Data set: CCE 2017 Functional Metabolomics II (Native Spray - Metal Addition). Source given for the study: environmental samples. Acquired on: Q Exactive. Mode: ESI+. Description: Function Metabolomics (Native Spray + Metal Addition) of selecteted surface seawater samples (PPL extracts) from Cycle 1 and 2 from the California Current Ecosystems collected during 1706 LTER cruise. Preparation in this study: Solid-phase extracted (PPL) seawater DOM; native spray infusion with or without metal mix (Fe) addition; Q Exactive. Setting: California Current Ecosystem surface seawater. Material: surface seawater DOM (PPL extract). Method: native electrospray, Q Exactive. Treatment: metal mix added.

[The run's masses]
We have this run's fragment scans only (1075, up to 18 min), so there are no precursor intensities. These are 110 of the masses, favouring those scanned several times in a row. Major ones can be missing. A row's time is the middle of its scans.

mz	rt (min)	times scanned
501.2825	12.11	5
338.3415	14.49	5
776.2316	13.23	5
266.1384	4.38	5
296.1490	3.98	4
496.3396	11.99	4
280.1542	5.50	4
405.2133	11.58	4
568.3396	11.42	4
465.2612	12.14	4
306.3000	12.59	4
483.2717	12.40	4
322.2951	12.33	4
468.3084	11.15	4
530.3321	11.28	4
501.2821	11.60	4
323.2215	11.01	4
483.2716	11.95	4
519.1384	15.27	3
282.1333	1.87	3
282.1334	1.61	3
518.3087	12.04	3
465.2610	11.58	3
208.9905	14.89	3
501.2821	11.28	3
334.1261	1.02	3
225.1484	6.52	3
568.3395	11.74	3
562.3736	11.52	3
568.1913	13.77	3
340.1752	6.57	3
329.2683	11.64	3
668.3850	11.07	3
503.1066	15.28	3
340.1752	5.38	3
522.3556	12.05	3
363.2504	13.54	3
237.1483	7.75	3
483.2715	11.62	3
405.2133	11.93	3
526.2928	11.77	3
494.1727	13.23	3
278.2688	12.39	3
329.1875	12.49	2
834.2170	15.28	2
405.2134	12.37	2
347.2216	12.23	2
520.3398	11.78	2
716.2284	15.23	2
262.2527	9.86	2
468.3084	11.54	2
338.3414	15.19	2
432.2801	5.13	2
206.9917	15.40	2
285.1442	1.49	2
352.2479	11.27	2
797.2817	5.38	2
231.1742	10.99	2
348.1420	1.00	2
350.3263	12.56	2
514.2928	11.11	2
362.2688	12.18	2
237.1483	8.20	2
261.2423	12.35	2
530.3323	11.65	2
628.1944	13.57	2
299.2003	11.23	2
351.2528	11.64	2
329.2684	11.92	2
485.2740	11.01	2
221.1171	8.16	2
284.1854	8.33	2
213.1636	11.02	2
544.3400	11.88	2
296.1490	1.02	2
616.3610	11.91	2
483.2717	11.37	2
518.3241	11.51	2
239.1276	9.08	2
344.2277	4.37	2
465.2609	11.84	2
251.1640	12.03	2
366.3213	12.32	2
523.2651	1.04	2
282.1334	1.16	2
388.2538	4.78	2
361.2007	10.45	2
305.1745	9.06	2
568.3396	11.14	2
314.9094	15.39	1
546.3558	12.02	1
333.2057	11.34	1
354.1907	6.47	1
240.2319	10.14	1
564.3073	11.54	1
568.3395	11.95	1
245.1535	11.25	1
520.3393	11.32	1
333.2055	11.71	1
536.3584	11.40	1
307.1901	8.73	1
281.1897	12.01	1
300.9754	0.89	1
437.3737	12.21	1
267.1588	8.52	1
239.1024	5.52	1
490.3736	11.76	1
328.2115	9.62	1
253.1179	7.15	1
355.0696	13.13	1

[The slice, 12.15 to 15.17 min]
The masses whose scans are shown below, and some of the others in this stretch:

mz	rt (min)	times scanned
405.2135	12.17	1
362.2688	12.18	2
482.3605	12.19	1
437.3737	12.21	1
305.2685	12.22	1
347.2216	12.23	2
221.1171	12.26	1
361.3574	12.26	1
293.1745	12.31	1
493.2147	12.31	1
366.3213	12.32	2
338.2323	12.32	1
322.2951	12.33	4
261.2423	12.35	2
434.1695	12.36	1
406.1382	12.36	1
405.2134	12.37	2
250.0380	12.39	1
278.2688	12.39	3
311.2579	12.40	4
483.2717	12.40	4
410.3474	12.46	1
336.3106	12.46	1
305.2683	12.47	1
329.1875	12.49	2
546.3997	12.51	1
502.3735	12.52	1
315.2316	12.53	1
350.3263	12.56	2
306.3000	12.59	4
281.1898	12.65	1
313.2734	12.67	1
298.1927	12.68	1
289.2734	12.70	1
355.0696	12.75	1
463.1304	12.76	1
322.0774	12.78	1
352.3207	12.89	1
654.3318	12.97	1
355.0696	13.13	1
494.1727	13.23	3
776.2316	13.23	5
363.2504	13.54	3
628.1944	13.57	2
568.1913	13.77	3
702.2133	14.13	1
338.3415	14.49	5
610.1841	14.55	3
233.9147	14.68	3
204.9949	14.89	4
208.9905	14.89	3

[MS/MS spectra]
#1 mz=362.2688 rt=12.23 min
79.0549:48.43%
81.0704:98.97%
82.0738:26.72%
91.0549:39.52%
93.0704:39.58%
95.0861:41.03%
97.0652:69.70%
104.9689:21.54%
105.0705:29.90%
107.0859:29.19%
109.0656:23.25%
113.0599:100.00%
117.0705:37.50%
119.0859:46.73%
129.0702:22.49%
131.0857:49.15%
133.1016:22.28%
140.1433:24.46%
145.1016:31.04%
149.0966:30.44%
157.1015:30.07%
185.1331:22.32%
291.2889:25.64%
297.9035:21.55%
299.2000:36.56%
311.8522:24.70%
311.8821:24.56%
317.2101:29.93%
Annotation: Composition C22H36NO3+; not identified further.
Annotated peaks: 185.1331 = C14H17+; 157.1015 = C12H13+; 149.0966 = C10H13O+; 145.1016 = C11H13+; 133.1016 = C10H13+; 131.0857 = C10H11+; 129.0702 = C10H9+; 119.0859 = C9H11+; 117.0705 = C9H9+; 113.0599 = C6H9O2+; 109.0656 = C7H9O+; 107.0859 = C8H11+; 105.0705 = C8H9+; 97.0652 = C6H9O+; 95.0861 = C7H11+; 93.0704 = C7H9+; 91.0549 = C7H7+; 81.0704 = C6H9+; 79.0549 = C6H7+

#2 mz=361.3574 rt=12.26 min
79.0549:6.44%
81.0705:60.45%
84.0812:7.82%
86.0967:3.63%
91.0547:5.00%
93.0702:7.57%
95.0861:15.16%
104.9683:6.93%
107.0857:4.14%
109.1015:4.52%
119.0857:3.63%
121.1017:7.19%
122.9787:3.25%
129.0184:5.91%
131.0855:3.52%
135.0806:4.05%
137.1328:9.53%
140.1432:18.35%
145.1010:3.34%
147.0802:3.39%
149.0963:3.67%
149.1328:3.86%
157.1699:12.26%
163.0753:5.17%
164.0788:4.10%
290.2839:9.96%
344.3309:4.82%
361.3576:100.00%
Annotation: C24H45N2+; most likely C24H44N2 as [M+H]+. No structure assigned.
Annotated peaks: 361.3576 = C24H45N2+ (precursor); 344.3309 = C24H42N+; 290.2839 = C20H36N+; 157.1699 = C9H21N2+; 149.1328 = C11H17+; 145.1010 = C11H13+; 140.1432 = C9H18N+; 137.1328 = C10H17+; 131.0855 = C10H11+; 119.0857 = C9H11+; 109.1015 = C8H13+; 107.0857 = C8H11+; 95.0861 = C7H11+; 93.0702 = C7H9+; 91.0547 = C7H7+; 86.0967 = C5H12N+; 84.0812 = C5H10N+; 81.0705 = C6H9+; 79.0549 = C6H7+
Possible structures for C24H44N2 [M+H]+ (probability): 21% CC(C)=CCCC(C)=CCCC(C)=CCN(CC=C(C)C)CCCCN (in silico); 79% none of these

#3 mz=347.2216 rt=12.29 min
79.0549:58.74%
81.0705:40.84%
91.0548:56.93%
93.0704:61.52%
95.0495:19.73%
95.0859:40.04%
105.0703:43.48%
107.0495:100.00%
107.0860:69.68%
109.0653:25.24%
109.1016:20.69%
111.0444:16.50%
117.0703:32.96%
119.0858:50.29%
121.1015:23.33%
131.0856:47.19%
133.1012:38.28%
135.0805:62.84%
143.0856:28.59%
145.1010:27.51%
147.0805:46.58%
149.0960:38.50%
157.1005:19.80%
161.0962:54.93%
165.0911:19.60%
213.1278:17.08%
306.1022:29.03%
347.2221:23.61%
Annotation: C21H31O4+; most likely C21H30O4 as [M+H]+. No structure assigned.
Annotated peaks: 347.2221 = C21H31O4+ (precursor); 213.1278 = C15H17O+; 165.0911 = C10H13O2+; 161.0962 = C11H13O+; 149.0960 = C10H13O+; 147.0805 = C10H11O+; 145.1010 = C11H13+; 143.0856 = C11H11+; 135.0805 = C9H11O+; 133.1012 = C10H13+; 131.0856 = C10H11+; 119.0858 = C9H11+; 117.0703 = C9H9+; 111.0444 = C6H7O2+; 109.1016 = C8H13+; 109.0653 = C7H9O+; 107.0860 = C8H11+; 107.0495 = C7H7O+; 105.0703 = C8H9+; 95.0859 = C7H11+; 95.0495 = C6H7O+; 93.0704 = C7H9+; 91.0548 = C7H7+; 81.0705 = C6H9+; 79.0549 = C6H7+

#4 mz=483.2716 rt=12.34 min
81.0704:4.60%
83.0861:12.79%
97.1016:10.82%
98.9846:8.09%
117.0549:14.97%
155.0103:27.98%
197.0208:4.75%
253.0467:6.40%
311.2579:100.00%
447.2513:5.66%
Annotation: C22H44O9P+; most likely C22H43O9P as [M+H]+. No structure assigned.
Annotated peaks: 447.2513 = C22H40O7P+; 311.2579 = C19H35O3+; 197.0208 = C5H10O6P+; 155.0103 = C3H8O5P+; 117.0549 = C5H9O3+; 98.9846 = H4O4P+; 97.1016 = C7H13+; 83.0861 = C6H11+; 81.0704 = C6H9+

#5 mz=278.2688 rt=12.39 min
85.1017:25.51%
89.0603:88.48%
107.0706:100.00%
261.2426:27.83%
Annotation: C15H36NO3+; most likely C15H32O3 as [M+NH4]+. No structure assigned. Likely class: Organooxygen compounds.
Annotated peaks: 261.2426 = C15H33O3+; 107.0706 = C4H11O3+; 85.1017 = C6H13+
Possible structures for C15H32O3 [M+NH4]+ (probability): 40% 2-(2-undecoxyethoxy)ethanol, CCCCCCCCCCCOCCOCCO; 5% 2-[2-(9-methyldecoxy)ethoxy]ethanol, CC(C)CCCCCCCCOCCOCCO; 55% none of these

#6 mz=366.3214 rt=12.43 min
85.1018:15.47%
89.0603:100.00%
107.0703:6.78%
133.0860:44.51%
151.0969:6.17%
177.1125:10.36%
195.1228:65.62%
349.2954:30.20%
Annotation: C19H44NO5+; most likely C19H40O5 as [M+NH4]+. No structure assigned. Likely class: Organooxygen compounds.
Annotated peaks: 349.2954 = C19H41O5+; 195.1228 = C8H19O5+; 151.0969 = C6H15O4+; 107.0703 = C4H11O3+; 85.1018 = C6H13+
Possible structures for C19H40O5 [M+NH4]+ (probability): 49% 2-[2-[2-(2-undecoxyethoxy)ethoxy]ethoxy]ethanol, CCCCCCCCCCCOCCOCCOCCOCCO; 51% none of these

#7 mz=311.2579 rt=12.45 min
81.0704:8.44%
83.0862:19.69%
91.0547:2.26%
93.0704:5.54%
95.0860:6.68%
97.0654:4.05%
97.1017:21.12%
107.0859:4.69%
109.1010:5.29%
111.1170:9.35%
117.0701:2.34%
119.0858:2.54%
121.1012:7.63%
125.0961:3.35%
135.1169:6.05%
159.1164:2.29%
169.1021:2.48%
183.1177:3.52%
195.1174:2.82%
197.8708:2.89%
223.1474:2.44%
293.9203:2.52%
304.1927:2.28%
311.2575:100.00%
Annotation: Composition C19H35O3+; not identified further. Likely class: Glycerolipids.
Annotated peaks: 311.2575 = C19H35O3+ (precursor); 159.1164 = C12H15+; 135.1169 = C10H15+; 125.0961 = C8H13O+; 119.0858 = C9H11+; 117.0701 = C9H9+; 111.1170 = C8H15+; 109.1010 = C8H13+; 107.0859 = C8H11+; 97.1017 = C7H13+; 97.0654 = C6H9O+; 95.0860 = C7H11+; 93.0704 = C7H9+; 91.0547 = C7H7+; 83.0862 = C6H11+; 81.0704 = C6H9+

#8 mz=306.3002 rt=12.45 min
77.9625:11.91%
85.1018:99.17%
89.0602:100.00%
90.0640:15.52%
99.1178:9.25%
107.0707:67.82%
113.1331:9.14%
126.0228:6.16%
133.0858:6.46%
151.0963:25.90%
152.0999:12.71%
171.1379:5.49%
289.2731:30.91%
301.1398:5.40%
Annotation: C17H40NO3+; most likely C17H36O3 as [M+NH4]+. No structure assigned.
Annotated peaks: 113.1331 = C8H17+; 107.0707 = C4H11O3+; 99.1178 = C7H15+; 85.1018 = C6H13+
Possible structures for C17H36O3 [M+NH4]+ (probability): 16% 2-(2-tridecoxyethoxy)ethanol, CCCCCCCCCCCCCOCCOCCO; 8% 2-[2-(11-methyldodecoxy)ethoxy]ethanol, CC(C)CCCCCCCCCCOCCOCCO; 3% CCC(C)CCCCCCCCCOCCOCCO (in silico); 73% none of these

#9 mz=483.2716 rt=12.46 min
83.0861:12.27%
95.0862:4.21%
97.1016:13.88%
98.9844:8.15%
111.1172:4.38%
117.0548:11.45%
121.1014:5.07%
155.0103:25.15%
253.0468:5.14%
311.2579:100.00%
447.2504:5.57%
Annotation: C22H44O9P+; most likely C22H43O9P as [M+H]+. No structure assigned.
Annotated peaks: 447.2504 = C22H40O7P+; 311.2579 = C19H35O3+; 155.0103 = C3H8O5P+; 117.0548 = C5H9O3+; 111.1172 = C8H15+; 98.9844 = H4O4P+; 97.1016 = C7H13+; 95.0862 = C7H11+; 83.0861 = C6H11+

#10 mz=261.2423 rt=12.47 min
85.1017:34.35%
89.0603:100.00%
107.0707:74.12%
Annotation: Appears at about the same time as scan 5, and the two masses fit one molecule, C15H32O3, as [M+NH4]+ there and [M+H]+ here. That would make the ion C15H33O3+.
Annotated peaks: 107.0707 = C4H11O3+; 85.1017 = C6H13+

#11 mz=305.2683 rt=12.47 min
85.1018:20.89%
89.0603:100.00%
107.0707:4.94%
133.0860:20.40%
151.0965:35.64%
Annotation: Composition C17H37O4+; not identified further. Likely class: Organooxygen compounds.
Annotated peaks: 151.0965 = C6H15O4+; 107.0707 = C4H11O3+; 85.1018 = C6H13+

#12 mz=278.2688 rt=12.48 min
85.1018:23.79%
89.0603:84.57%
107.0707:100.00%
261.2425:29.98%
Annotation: C15H36NO3+; most likely C15H32O3 as [M+NH4]+. No structure assigned. Likely class: Organooxygen compounds.
Annotated peaks: 261.2425 = C15H33O3+; 107.0707 = C4H11O3+; 85.1018 = C6H13+
Possible structures for C15H32O3 [M+NH4]+ (probability): 40% 2-(2-undecoxyethoxy)ethanol, CCCCCCCCCCCOCCOCCO; 5% 2-[2-(9-methyldecoxy)ethoxy]ethanol, CC(C)CCCCCCCCOCCOCCO; 55% none of these

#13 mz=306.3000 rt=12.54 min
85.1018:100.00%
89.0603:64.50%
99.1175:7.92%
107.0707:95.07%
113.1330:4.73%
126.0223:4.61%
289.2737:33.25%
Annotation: C17H40NO3+; most likely C17H36O3 as [M+NH4]+. No structure assigned. Likely class: Organooxygen compounds.
Annotated peaks: 289.2737 = C17H37O3+; 113.1330 = C8H17+; 107.0707 = C4H11O3+; 99.1175 = C7H15+; 85.1018 = C6H13+
Possible structures for C17H36O3 [M+NH4]+ (probability): 16% 2-(2-tridecoxyethoxy)ethanol, CCCCCCCCCCCCCOCCOCCO; 8% 2-[2-(11-methyldodecoxy)ethoxy]ethanol, CC(C)CCCCCCCCCCOCCOCCO; 3% CCC(C)CCCCCCCCCOCCOCCO (in silico); 73% none of these

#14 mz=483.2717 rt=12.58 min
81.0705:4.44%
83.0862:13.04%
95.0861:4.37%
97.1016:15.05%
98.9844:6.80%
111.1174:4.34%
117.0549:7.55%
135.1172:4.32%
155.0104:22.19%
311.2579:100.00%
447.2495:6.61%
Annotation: C22H44O9P+; most likely C22H43O9P as [M+H]+. No structure assigned. Likely class: Glycerophospholipids.
Annotated peaks: 311.2579 = C19H35O3+; 155.0104 = C3H8O5P+; 135.1172 = C10H15+; 117.0549 = C5H9O3+; 111.1174 = C8H15+; 98.9844 = H4O4P+; 97.1016 = C7H13+; 95.0861 = C7H11+; 83.0862 = C6H11+; 81.0705 = C6H9+

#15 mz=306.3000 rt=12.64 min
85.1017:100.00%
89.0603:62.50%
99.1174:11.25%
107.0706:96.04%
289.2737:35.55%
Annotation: C17H40NO3+; most likely C17H36O3 as [M+NH4]+. No structure assigned. Likely class: Organooxygen compounds.
Annotated peaks: 289.2737 = C17H37O3+; 107.0706 = C4H11O3+; 99.1174 = C7H15+; 85.1017 = C6H13+
Possible structures for C17H36O3 [M+NH4]+ (probability): 16% 2-(2-tridecoxyethoxy)ethanol, CCCCCCCCCCCCCOCCOCCO; 8% 2-[2-(11-methyldodecoxy)ethoxy]ethanol, CC(C)CCCCCCCCCCOCCOCCO; 3% CCC(C)CCCCCCCCCOCCOCCO (in silico); 73% none of these

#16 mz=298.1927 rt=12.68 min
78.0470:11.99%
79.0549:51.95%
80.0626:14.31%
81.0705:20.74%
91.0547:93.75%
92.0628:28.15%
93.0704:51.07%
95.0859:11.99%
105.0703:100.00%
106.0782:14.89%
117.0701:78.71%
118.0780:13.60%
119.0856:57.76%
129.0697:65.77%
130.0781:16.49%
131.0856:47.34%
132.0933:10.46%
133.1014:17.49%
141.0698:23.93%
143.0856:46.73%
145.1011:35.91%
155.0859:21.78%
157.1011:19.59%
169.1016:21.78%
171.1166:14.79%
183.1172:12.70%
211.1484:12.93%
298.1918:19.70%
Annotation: By mass alone: 171.1166 C13H15+, 169.1016 C13H13+, 157.1011 C12H13+, 155.0859 C12H11+, 145.1011 C11H13+, 143.0856 C11H11+, 141.0698 C11H9+, 133.1014 C10H13+, 131.0856 C10H11+, 129.0697 C10H9+, 119.0856 C9H11+, 117.0701 C9H9+, 105.0703 C8H9+, 95.0859 C7H11+, 93.0704 C7H9+, 91.0547 C7H7+, 81.0705 C6H9+, 79.0549 C6H7+. Formula candidates: C16H29NO2P+ 0.35. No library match.

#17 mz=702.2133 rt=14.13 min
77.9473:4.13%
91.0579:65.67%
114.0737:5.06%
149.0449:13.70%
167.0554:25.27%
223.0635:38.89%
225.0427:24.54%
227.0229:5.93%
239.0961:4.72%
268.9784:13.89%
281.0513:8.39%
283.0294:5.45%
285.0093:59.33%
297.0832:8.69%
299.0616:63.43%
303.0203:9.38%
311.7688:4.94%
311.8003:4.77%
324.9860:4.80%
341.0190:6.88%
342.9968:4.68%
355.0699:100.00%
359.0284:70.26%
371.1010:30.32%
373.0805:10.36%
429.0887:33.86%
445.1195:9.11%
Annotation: Reads as siloxane background ion.

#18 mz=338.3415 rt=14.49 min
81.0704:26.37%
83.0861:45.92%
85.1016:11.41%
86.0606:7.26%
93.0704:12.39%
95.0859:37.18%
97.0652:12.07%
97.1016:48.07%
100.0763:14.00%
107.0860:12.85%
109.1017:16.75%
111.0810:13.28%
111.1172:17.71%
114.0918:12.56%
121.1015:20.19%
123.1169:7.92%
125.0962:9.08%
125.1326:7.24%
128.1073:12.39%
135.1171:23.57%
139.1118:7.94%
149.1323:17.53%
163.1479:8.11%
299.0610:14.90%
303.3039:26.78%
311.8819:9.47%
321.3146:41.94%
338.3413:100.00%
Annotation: C22H44NO+; most likely C22H43NO as [M+H]+. No structure assigned. Likely class: Fatty Acyls.
Annotated peaks: 338.3413 = C22H44NO+ (precursor); 163.1479 = C12H19+; 149.1323 = C11H17+; 139.1118 = C9H15O+; 135.1171 = C10H15+; 128.1073 = C7H14NO+; 125.1326 = C9H17+; 125.0962 = C8H13O+; 123.1169 = C9H15+; 114.0918 = C6H12NO+; 111.1172 = C8H15+; 111.0810 = C7H11O+; 109.1017 = C8H13+; 107.0860 = C8H11+; 100.0763 = C5H10NO+; 97.1016 = C7H13+; 97.0652 = C6H9O+; 95.0859 = C7H11+; 93.0704 = C7H9+; 86.0606 = C4H8NO+; 85.1016 = C6H13+; 83.0861 = C6H11+; 81.0704 = C6H9+

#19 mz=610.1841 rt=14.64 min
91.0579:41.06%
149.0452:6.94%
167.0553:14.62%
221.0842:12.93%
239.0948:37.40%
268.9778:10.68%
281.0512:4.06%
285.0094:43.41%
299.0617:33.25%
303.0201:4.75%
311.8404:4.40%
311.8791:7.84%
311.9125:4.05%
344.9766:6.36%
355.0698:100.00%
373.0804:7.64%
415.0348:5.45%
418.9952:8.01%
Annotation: Reads as siloxane background ion.

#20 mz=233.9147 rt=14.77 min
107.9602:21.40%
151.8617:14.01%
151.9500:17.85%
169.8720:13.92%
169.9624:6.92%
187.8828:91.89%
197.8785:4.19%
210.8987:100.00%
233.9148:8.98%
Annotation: Reads as inorganic or metal-containing ion.

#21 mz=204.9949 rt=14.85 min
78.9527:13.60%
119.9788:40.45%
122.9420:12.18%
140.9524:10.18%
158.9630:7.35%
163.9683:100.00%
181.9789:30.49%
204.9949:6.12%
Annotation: Reads as inorganic or metal-containing ion.

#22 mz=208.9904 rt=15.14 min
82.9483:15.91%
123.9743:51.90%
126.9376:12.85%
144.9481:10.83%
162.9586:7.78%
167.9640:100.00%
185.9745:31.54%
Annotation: Reads as inorganic or metal-containing ion.

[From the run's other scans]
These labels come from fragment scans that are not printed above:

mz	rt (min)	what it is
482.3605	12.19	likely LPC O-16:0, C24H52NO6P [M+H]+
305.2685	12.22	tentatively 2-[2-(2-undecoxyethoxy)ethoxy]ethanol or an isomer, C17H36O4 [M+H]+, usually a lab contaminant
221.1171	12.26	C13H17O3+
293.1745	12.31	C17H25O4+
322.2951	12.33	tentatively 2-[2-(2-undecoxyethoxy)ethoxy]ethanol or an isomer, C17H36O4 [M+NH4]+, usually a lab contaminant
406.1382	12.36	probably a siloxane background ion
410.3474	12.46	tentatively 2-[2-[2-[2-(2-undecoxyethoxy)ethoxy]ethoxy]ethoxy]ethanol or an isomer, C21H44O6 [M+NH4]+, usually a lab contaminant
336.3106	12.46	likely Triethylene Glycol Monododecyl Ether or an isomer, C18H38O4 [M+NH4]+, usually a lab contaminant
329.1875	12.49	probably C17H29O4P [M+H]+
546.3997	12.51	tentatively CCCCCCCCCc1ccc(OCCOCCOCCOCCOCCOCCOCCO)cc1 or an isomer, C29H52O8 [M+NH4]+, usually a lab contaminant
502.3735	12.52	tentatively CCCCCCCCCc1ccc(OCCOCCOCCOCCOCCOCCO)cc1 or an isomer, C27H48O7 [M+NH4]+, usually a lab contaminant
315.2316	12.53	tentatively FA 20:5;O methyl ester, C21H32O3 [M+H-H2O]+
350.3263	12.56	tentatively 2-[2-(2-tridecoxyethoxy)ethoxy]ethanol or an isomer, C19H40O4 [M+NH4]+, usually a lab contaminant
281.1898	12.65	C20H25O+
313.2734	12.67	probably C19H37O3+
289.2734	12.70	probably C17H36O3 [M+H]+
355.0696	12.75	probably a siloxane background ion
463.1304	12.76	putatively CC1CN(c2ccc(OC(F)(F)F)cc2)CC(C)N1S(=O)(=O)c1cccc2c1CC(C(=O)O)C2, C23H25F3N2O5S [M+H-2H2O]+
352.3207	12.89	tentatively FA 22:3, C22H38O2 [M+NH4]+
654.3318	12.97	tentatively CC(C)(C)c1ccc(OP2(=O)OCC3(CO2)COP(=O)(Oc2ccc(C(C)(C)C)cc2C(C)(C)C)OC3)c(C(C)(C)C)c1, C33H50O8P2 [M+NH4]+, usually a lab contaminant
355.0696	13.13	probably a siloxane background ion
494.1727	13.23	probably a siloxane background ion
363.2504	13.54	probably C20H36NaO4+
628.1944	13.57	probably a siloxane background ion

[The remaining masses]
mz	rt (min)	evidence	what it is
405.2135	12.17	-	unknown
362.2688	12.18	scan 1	C22H36NO3+
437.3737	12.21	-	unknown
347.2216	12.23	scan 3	probably C21H30O4 [M+H]+
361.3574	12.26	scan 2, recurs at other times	probably C24H44N2 [M+H]+ (perhaps background, or a peak's tail)
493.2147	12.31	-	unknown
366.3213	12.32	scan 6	probably C19H40O5 [M+NH4]+
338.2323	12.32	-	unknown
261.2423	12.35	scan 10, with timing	probably [M+H]+ of the molecule that gives 278.2688 (C15H32O3)
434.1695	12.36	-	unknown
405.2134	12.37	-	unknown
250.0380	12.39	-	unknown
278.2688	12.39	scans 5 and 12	probably C15H32O3 [M+NH4]+
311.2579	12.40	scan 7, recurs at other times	C19H35O3+ (perhaps background, or a peak's tail)
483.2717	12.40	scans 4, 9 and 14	probably C22H43O9P [M+H]+
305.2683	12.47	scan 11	C17H37O4+
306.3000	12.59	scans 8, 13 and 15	probably C17H36O3 [M+NH4]+
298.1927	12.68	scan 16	unknown
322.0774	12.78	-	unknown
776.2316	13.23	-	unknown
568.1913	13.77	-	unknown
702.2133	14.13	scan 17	probably a siloxane background ion
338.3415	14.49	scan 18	probably C22H43NO [M+H]+
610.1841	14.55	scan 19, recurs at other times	probably a siloxane background ion (perhaps background, or a peak's tail)
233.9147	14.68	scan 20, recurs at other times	probably an inorganic or metal-containing ion (perhaps background, or a peak's tail)
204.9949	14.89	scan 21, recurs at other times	probably an inorganic or metal-containing ion (perhaps background, or a peak's tail)
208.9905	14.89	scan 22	probably an inorganic or metal-containing ion

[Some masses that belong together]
- At 12.39 min, 2 masses probably come from one molecule, C15H32O3: 278.2688 [M+NH4]+ and 261.2423 [M+H]+.